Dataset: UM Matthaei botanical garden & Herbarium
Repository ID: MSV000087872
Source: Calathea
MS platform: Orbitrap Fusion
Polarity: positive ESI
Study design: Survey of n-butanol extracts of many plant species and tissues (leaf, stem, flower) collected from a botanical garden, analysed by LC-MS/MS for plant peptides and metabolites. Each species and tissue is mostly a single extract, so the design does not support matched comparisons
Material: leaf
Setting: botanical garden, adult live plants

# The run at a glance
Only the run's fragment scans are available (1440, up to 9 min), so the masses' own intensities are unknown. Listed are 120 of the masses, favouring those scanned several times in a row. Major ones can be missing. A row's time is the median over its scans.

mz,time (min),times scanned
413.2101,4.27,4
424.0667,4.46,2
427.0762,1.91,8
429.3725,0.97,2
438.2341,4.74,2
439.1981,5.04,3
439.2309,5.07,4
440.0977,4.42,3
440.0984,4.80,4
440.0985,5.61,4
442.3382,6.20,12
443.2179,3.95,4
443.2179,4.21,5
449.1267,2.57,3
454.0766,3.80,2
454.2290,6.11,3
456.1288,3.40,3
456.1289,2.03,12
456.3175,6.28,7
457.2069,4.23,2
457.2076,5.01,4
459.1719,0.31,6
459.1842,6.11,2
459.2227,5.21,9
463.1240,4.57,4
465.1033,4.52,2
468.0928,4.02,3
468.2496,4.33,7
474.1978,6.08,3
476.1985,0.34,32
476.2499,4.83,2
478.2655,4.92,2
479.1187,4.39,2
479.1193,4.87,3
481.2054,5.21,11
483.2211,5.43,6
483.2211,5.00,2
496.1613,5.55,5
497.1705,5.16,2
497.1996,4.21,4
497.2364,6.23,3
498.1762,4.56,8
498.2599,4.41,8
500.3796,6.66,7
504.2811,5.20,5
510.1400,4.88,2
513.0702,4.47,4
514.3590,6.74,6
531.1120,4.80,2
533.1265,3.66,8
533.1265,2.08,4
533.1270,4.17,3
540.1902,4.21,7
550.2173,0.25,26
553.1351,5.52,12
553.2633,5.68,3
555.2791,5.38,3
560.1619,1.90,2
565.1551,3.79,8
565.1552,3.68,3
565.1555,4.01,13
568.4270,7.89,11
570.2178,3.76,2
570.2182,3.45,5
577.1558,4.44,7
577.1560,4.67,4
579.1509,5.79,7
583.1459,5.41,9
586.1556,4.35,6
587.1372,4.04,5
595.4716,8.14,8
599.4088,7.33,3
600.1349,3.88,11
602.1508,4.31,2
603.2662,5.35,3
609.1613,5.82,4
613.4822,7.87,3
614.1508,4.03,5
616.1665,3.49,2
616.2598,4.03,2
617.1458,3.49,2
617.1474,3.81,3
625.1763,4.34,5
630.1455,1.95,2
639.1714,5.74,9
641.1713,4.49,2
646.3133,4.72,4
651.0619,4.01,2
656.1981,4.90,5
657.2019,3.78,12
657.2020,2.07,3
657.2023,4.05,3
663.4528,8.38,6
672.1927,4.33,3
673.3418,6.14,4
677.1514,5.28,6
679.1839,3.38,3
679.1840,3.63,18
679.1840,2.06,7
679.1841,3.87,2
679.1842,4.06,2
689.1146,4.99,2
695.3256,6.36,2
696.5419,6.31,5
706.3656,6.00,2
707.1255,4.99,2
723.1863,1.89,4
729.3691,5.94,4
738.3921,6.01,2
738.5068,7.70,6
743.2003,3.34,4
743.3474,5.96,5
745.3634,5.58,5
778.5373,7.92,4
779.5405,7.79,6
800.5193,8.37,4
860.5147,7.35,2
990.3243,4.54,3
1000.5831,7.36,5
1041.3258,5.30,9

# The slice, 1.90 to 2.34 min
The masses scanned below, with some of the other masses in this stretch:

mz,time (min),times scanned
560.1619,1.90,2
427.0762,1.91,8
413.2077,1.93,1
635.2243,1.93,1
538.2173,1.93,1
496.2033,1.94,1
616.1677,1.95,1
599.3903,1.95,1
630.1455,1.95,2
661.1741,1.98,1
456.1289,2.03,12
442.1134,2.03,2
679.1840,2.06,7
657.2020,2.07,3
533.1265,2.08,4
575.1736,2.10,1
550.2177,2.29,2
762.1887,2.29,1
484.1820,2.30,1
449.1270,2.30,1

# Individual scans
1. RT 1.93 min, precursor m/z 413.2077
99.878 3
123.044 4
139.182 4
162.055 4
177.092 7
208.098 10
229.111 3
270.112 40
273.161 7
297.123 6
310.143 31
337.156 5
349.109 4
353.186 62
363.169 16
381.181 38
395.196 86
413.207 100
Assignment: C23H29N2O5+; most likely C23H28N2O5 as [M+H]+. No structure assigned. (p = 0.87).
Annotated peaks: 413.207: precursor; 395.196: C23H27N2O4+ (loss of H2O); 381.181: C22H25N2O4+ (loss of CH4O); 363.169: C22H23N2O3+; 353.186: C21H25N2O3+ (loss of C2H4O2); 337.156: C20H21N2O3+ (loss of C3H8O2); 310.143: C19H20NO3+; 297.123: C17H17N2O3+; 273.161: C16H21N2O2+; 270.112: C16H16NO3+; 208.098: C11H14NO3+; 177.092: C11H13O2+; 162.055: C9H8NO2+; 123.044: C7H7O2+

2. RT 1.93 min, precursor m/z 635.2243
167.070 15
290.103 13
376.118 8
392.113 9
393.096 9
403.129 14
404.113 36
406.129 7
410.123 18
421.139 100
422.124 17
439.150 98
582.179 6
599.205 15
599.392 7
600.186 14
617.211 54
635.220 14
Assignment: Precursor loses H2O to 617.211, H2O + NH3 to 600.186, 2 H2O to 599.205. Tentative formulas, best first: C30H36FN2O12+, score 0.66; C33H35N2O11+, score 0.27. The first would be C30H35FN2O12 as [M+H]+. If C30H36FN2O12+: assigned product ions: 617.211 C30H34FN2O11+, 600.186 C30H31FNO11+, 599.205 C30H32FN2O10+, 582.179 C30H29FNO10+, 404.113 C20H19FNO7+, 403.129 C20H20FN2O6+, 167.070 C9H11O3+. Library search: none.

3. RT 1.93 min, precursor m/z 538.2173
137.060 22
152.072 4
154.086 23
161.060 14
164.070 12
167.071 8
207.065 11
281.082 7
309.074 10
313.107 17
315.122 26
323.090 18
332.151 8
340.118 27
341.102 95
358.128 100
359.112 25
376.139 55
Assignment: Tentative composition C22H36NO14+. A better scan would help confirm this. (p = 0.69).
Annotated peaks: 376.139: C19H22NO7+; 359.112: C19H19O7+; 358.128: C19H20NO6+; 340.118: C16H20O8+•; 281.082: C17H13O4+; 207.065: C11H11O4+; 167.071: C9H11O3+; 164.070: C9H10NO2+; 161.060: C10H9O2+; 154.086: C8H12NO2+; 137.060: C8H9O2+

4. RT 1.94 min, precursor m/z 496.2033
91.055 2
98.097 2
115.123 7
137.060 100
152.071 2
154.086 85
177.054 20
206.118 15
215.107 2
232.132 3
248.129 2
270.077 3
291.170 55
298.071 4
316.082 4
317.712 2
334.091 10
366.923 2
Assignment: Ion formula C20H34NO13+; adduct and structure open. (p = 0.91). Likely class: Organooxygen compounds. A better scan would help confirm this.
Annotated peaks: 334.091: C13H18O10+•; 206.118: C12H16NO2+; 177.054: C10H9O3+; 154.086: C8H12NO2+; 137.060: C8H9O2+

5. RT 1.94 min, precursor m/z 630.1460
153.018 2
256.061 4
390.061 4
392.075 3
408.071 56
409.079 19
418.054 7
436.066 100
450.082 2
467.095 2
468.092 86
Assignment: Precursor loses C6H10O5 to 468.092. Tentative formulas, best first: C29H28NO15+, score 0.69. The first would be C29H24O15 as [M+NH4]+. If C29H28NO15+: assigned ions: 468.092 C23H18NO10+, 436.066 C22H14NO9+, 409.079 C18H17O11+, 408.071 C21H14NO8+, 256.061 C14H10NO4+. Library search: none.

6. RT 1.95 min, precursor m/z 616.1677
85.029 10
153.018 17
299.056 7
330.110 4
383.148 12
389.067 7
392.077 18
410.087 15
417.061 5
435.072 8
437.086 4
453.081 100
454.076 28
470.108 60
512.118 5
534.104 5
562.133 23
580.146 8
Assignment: Tentative composition C29H30NO14+. (p = 0.75).
Annotated peaks: 580.146: C29H26NO12+ (loss of 2 H2O); 562.133: C29H24NO11+ (loss of 3 H2O); 534.104: C27H20NO11+; 512.118: C25H22NO11+; 470.108: C23H20NO10+; 454.076: C22H16NO10+; 453.081: C23H17O10+; 437.086: C23H17O9+; 435.072: C23H15O9+; 410.087: C21H16NO8+; 392.077: C21H14NO7+; 389.067: C22H13O7+; 383.148: C22H23O6+; 299.056: C16H11O6+; 153.018: C7H5O4+; 85.029: C4H5O2+

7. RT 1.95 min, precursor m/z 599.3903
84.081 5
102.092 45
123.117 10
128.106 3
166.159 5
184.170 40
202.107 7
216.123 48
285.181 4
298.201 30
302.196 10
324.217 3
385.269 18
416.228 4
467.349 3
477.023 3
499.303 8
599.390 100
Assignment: Tentative composition C31H55N2O9+. (p = 0.67).
Annotated peaks: 599.390: precursor; 467.349: C26H47N2O5+; 416.228: C20H34NO8+; 385.269: C20H37N2O5+; 324.217: C18H30NO4+; 302.196: C15H28NO5+; 298.201: C16H28NO4+; 285.181: C14H25N2O4+; 216.123: C10H18NO4+; 202.107: C9H16NO4+; 184.170: C11H22NO+; 166.159: C11H20N+; 128.106: C7H14NO+; 123.117: C9H15+; 102.092: C5H12NO+; 84.081: C5H10N+

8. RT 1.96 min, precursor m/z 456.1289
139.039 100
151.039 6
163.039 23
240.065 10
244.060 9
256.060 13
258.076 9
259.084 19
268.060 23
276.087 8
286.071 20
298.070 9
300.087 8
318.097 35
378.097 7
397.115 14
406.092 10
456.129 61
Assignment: Tentative composition C23H22NO9+. (p = 0.66).
Annotated peaks: 456.129: precursor; 406.092: C22H16NO7+; 397.115: C21H19NO7+•; 378.097: C21H16NO6+ (loss of C2H6O3); 318.097: C16H16NO6+; 300.087: C16H14NO5+; 298.070: C16H12NO5+; 286.071: C15H12NO5+; 276.087: C14H14NO5+; 268.060: C15H10NO4+; 259.084: C14H13NO4+•; 258.076: C14H12NO4+; 256.060: C14H10NO4+; 244.060: C13H10NO4+; 240.065: C14H10NO3+; 163.039: C9H7O3+; 151.039: C8H7O3+; 139.039: C7H7O3+

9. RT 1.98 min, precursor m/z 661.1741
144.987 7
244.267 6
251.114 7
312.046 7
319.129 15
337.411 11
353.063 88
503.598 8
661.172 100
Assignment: Tentative composition C29H34NaO16+. (p = 0.87).
Structure candidates for C29H34O16 [M+Na]+, most likely first: tricin 7-O-neohesperidoside, COc1cc(-c2cc(=O)c3c(O)cc(OC4OC(CO)C(O)C(O)C4OC4OC(C)C(O)C(O)C4O)cc3o2)cc(OC)c1O 0.17; COc1cc(-c2cc(=O)c3c(O)cc(OC4OC(CO)C(OC5OC(C)C(O)C(O)C5O)C(O)C4O)cc3o2)cc(OC)c1O 0.06; Tricin 7-rutinoside, COc1cc(-c2cc(=O)c3c(O)cc(OC4OC(COC5OC(C)C(O)C(O)C5O)C(O)C(O)C4O)cc3o2)cc(OC)c1O 0.05; COc1c(O)ccc(-c2cc(=O)c3c(O)cc(OC4OC(CO)C(O)C(O)C4OC4OC(C)C(O)C(O)C4O)cc3o2)c1OC 0.03; COc1cc(-c2cc(=O)c3c(O)cc(OC4OC(C(O)C5OC(C)C(O)C(O)C5O)C(O)C(O)C4O)cc3o2)cc(OC)c1O 0.03; none of these 0.66
Annotated peaks: 661.172: precursor; 353.063: C17H14NaO7+; 319.129: C19H20NaO3+; 251.114: C10H19O7+

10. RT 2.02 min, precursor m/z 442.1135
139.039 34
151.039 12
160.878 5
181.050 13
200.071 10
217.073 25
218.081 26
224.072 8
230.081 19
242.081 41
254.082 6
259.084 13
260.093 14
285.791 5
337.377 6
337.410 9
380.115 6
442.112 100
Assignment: Likely calcium adduct ion: CaC16H24N3O9+. (p = 0.57)

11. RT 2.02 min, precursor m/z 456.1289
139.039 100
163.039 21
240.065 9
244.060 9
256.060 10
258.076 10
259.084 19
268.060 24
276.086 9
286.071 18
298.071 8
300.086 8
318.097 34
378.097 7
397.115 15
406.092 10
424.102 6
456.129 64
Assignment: Tentative composition C23H22NO9+. (p = 0.66).
Annotated peaks: 456.129: precursor; 424.102: C22H18NO8+ (loss of CH4O); 406.092: C22H16NO7+; 397.115: C21H19NO7+•; 378.097: C21H16NO6+ (loss of C2H6O3); 318.097: C16H16NO6+; 300.086: C16H14NO5+; 298.071: C16H12NO5+; 286.071: C15H12NO5+; 276.086: C14H14NO5+; 268.060: C15H10NO4+; 259.084: C14H13NO4+•; 258.076: C14H12NO4+; 256.060: C14H10NO4+; 244.060: C13H10NO4+; 240.065: C14H10NO3+; 163.039: C9H7O3+; 139.039: C7H7O3+

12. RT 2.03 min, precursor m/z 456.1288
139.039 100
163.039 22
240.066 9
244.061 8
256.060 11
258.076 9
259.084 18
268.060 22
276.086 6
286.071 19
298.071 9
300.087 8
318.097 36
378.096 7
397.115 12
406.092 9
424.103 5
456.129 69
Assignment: Tentative composition C23H22NO9+. (p = 0.66).
Annotated peaks: 456.129: precursor; 424.103: C22H18NO8+ (loss of CH4O); 406.092: C22H16NO7+; 397.115: C21H19NO7+•; 378.096: C21H16NO6+ (loss of C2H6O3); 318.097: C16H16NO6+; 300.087: C16H14NO5+; 298.071: C16H12NO5+; 286.071: C15H12NO5+; 276.086: C14H14NO5+; 268.060: C15H10NO4+; 259.084: C14H13NO4+•; 258.076: C14H12NO4+; 256.060: C14H10NO4+; 244.061: C13H10NO4+; 240.066: C14H10NO3+; 163.039: C9H7O3+; 139.039: C7H7O3+

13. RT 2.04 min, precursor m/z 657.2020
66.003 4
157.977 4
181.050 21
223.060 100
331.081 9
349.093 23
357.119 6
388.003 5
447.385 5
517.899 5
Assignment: C29H37O17+; most likely C29H36O17 as [M+H]+. No structure assigned. (p = 0.94).
Annotated peaks: 357.119: C16H21O9+; 349.093: C17H17O8+; 331.081: C17H15O7+; 223.060: C11H11O5+; 181.050: C9H9O4+

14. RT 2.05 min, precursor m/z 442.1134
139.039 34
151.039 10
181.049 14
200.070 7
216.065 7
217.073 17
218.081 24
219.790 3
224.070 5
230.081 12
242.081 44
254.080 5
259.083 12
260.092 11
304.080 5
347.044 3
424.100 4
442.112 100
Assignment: Likely calcium adduct ion: CaC16H24N3O9+. (p = 0.57)

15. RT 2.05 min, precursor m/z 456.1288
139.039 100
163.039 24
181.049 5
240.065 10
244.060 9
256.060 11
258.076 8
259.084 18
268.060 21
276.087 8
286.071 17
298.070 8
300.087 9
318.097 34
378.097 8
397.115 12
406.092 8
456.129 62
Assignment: Tentative composition C23H22NO9+. (p = 0.66).
Annotated peaks: 456.129: precursor; 406.092: C22H16NO7+; 397.115: C21H19NO7+•; 378.097: C21H16NO6+ (loss of C2H6O3); 318.097: C16H16NO6+; 300.087: C16H14NO5+; 298.070: C16H12NO5+; 286.071: C15H12NO5+; 276.087: C14H14NO5+; 268.060: C15H10NO4+; 259.084: C14H13NO4+•; 258.076: C14H12NO4+; 256.060: C14H10NO4+; 244.060: C13H10NO4+; 240.065: C14H10NO3+; 181.049: C9H9O4+; 163.039: C9H7O3+; 139.039: C7H7O3+

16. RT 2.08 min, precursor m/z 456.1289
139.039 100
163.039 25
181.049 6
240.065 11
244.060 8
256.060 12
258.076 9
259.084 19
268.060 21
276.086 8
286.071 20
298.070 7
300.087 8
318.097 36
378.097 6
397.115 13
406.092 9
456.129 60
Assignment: Tentative composition C23H22NO9+. (p = 0.66).
Annotated peaks: 456.129: precursor; 406.092: C22H16NO7+; 397.115: C21H19NO7+•; 378.097: C21H16NO6+ (loss of C2H6O3); 318.097: C16H16NO6+; 300.087: C16H14NO5+; 298.070: C16H12NO5+; 286.071: C15H12NO5+; 276.086: C14H14NO5+; 268.060: C15H10NO4+; 259.084: C14H13NO4+•; 258.076: C14H12NO4+; 256.060: C14H10NO4+; 244.060: C13H10NO4+; 240.065: C14H10NO3+; 181.049: C9H9O4+; 163.039: C9H7O3+; 139.039: C7H7O3+

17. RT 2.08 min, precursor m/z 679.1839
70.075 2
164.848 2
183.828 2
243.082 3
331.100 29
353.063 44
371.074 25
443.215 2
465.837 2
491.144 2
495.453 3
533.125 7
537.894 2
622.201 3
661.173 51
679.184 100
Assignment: Elutes with scan 13, and the two masses fit one molecule, C29H36O17, as [M+H]+ there and [M+Na]+ here. So this ion is probably C29H36NaO17+.
Annotated peaks: 679.184: precursor; 661.173: C29H34NaO16+ (loss of H2O); 533.125: C23H26NaO13+; 371.074: C17H16NaO8+; 353.063: C17H14NaO7+; 331.100: C12H20NaO9+

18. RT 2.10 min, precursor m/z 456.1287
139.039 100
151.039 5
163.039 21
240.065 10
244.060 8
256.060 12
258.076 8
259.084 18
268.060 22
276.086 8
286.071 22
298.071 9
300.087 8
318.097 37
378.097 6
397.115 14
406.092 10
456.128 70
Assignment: Tentative composition C23H22NO9+. (p = 0.66).
Annotated peaks: 456.128: precursor; 406.092: C22H16NO7+; 397.115: C21H19NO7+•; 378.097: C21H16NO6+ (loss of C2H6O3); 318.097: C16H16NO6+; 300.087: C16H14NO5+; 298.071: C16H12NO5+; 286.071: C15H12NO5+; 276.086: C14H14NO5+; 268.060: C15H10NO4+; 259.084: C14H13NO4+•; 258.076: C14H12NO4+; 256.060: C14H10NO4+; 244.060: C13H10NO4+; 240.065: C14H10NO3+; 163.039: C9H7O3+; 151.039: C8H7O3+; 139.039: C7H7O3+

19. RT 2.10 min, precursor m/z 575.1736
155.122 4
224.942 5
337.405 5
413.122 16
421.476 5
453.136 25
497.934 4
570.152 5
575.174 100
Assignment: Tentative composition C26H32NaO13+. (p = 0.85).
Annotated peaks: 575.174: precursor; 453.136: C19H26NaO11+; 413.122: C20H22NaO8+

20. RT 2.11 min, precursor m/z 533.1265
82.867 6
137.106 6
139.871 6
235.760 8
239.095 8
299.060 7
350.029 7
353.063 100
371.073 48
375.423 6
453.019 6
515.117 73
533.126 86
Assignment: C23H26NaO13+; most likely C23H26O13 as [M+Na]+. No structure assigned. (p = 0.95).
Annotated peaks: 533.126: precursor; 515.117: C23H24NaO12+ (loss of H2O); 371.073: C17H16NaO8+; 353.063: C17H14NaO7+

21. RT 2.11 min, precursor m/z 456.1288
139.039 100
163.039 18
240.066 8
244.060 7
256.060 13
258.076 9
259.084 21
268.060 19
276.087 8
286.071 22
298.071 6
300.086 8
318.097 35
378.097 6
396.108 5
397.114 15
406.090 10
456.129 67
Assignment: Tentative composition C23H22NO9+. (p = 0.66).
Annotated peaks: 456.129: precursor; 397.114: C21H19NO7+•; 396.108: C21H18NO7+ (loss of C2H4O2); 378.097: C21H16NO6+ (loss of C2H6O3); 318.097: C16H16NO6+; 300.086: C16H14NO5+; 298.071: C16H12NO5+; 286.071: C15H12NO5+; 276.087: C14H14NO5+; 268.060: C15H10NO4+; 259.084: C14H13NO4+•; 258.076: C14H12NO4+; 256.060: C14H10NO4+; 244.060: C13H10NO4+; 240.066: C14H10NO3+; 163.039: C9H7O3+; 139.039: C7H7O3+

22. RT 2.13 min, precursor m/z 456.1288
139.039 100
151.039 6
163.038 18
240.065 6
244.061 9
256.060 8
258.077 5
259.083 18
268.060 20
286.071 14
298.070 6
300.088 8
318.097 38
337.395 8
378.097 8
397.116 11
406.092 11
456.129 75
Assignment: Tentative composition C23H22NO9+. (p = 0.66).
Annotated peaks: 456.129: precursor; 406.092: C22H16NO7+; 397.116: C21H19NO7+•; 378.097: C21H16NO6+ (loss of C2H6O3); 318.097: C16H16NO6+; 300.088: C16H14NO5+; 298.070: C16H12NO5+; 286.071: C15H12NO5+; 268.060: C15H10NO4+; 259.083: C11H15O7+; 258.077: C14H12NO4+; 256.060: C14H10NO4+; 244.061: C13H10NO4+; 240.065: C14H10NO3+; 163.038: C9H7O3+; 151.039: C8H7O3+; 139.039: C7H7O3+

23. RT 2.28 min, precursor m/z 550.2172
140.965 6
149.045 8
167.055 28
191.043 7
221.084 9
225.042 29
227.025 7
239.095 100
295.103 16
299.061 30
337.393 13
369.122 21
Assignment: Likely siloxane background ion. (p = 0.95)

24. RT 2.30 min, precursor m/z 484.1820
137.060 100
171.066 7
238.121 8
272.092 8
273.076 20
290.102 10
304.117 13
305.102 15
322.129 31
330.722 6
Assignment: C22H30NO11+; most likely C22H29NO11 as [M+H]+. No structure assigned. (p = 0.87).
Annotated peaks: 322.129: C16H20NO6+; 305.102: C16H17O6+; 304.117: C16H18NO5+; 290.102: C15H16NO5+; 273.076: C15H13O5+; 272.092: C15H14NO4+; 171.066: C8H11O4+; 137.060: C8H9O2+

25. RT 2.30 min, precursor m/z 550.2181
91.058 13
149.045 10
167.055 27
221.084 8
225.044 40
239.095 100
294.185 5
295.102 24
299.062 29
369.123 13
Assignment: Likely siloxane background ion. (p = 0.95)

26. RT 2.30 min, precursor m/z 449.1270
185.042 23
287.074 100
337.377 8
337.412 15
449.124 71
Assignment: Tentative composition C16H26NaO13+. (p = 0.88).
Structure candidates for C16H26O13 [M+Na]+, most likely first: COC(=O)C1(C)OC2OC(CO)C(OC3OC(CO)C(O)C(O)C3O)C(O)C2O1 0.25; 2,3-Di-O-acyltrehalose, CC(=O)OC1C(OC2OC(CO)C(O)C(O)C2O)OC(CO)C(O)C1OC(C)=O 0.12; COCC(O)C1(CC(O)CO)OC(=O)C(OC2OC(CO)C(O)C(O)C2O)=C1O 0.11; COC1=C(OC2OC(CO)C(O)C(O)C2O)C(=O)OC1(CC(O)CO)C(O)CO 0.09; CC(=O)OC1C(O)OC(COC2OC(CO)C(O)C(O)C2O)C(O)C1OC(C)=O 0.06; none of these 0.37
Annotated peaks: 449.124: precursor; 287.074: C10H16NaO8+; 185.042: C6H10NaO5+

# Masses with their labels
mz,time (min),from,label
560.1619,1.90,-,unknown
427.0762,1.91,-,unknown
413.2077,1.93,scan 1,probably C23H28N2O5 [M+H]+
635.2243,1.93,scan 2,unknown
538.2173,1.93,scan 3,tentatively C22H36NO14+
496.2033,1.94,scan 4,probably C20H34NO13+
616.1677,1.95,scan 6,tentatively C29H30NO14+
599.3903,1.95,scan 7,tentatively C31H55N2O9+
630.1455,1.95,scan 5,unknown
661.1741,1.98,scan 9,tentatively C29H34NaO16+
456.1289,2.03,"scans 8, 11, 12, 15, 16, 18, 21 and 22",tentatively C23H22NO9+
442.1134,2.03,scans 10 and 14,probably a calcium adduct ion
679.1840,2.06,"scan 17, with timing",probably [M+Na]+ of the molecule that gives 657.2020 (C29H36O17)
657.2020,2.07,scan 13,probably C29H36O17 [M+H]+
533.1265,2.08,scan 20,probably C23H26O13 [M+Na]+
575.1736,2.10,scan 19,tentatively C26H32NaO13+
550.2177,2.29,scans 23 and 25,probably a siloxane background ion
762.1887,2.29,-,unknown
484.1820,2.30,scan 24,probably C22H29NO11 [M+H]+
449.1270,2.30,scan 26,tentatively C16H26NaO13+

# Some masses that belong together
- At 2.07 min, 2 masses probably come from one molecule, C29H36O17: 657.2020 [M+H]+ and 679.1840 [M+Na]+.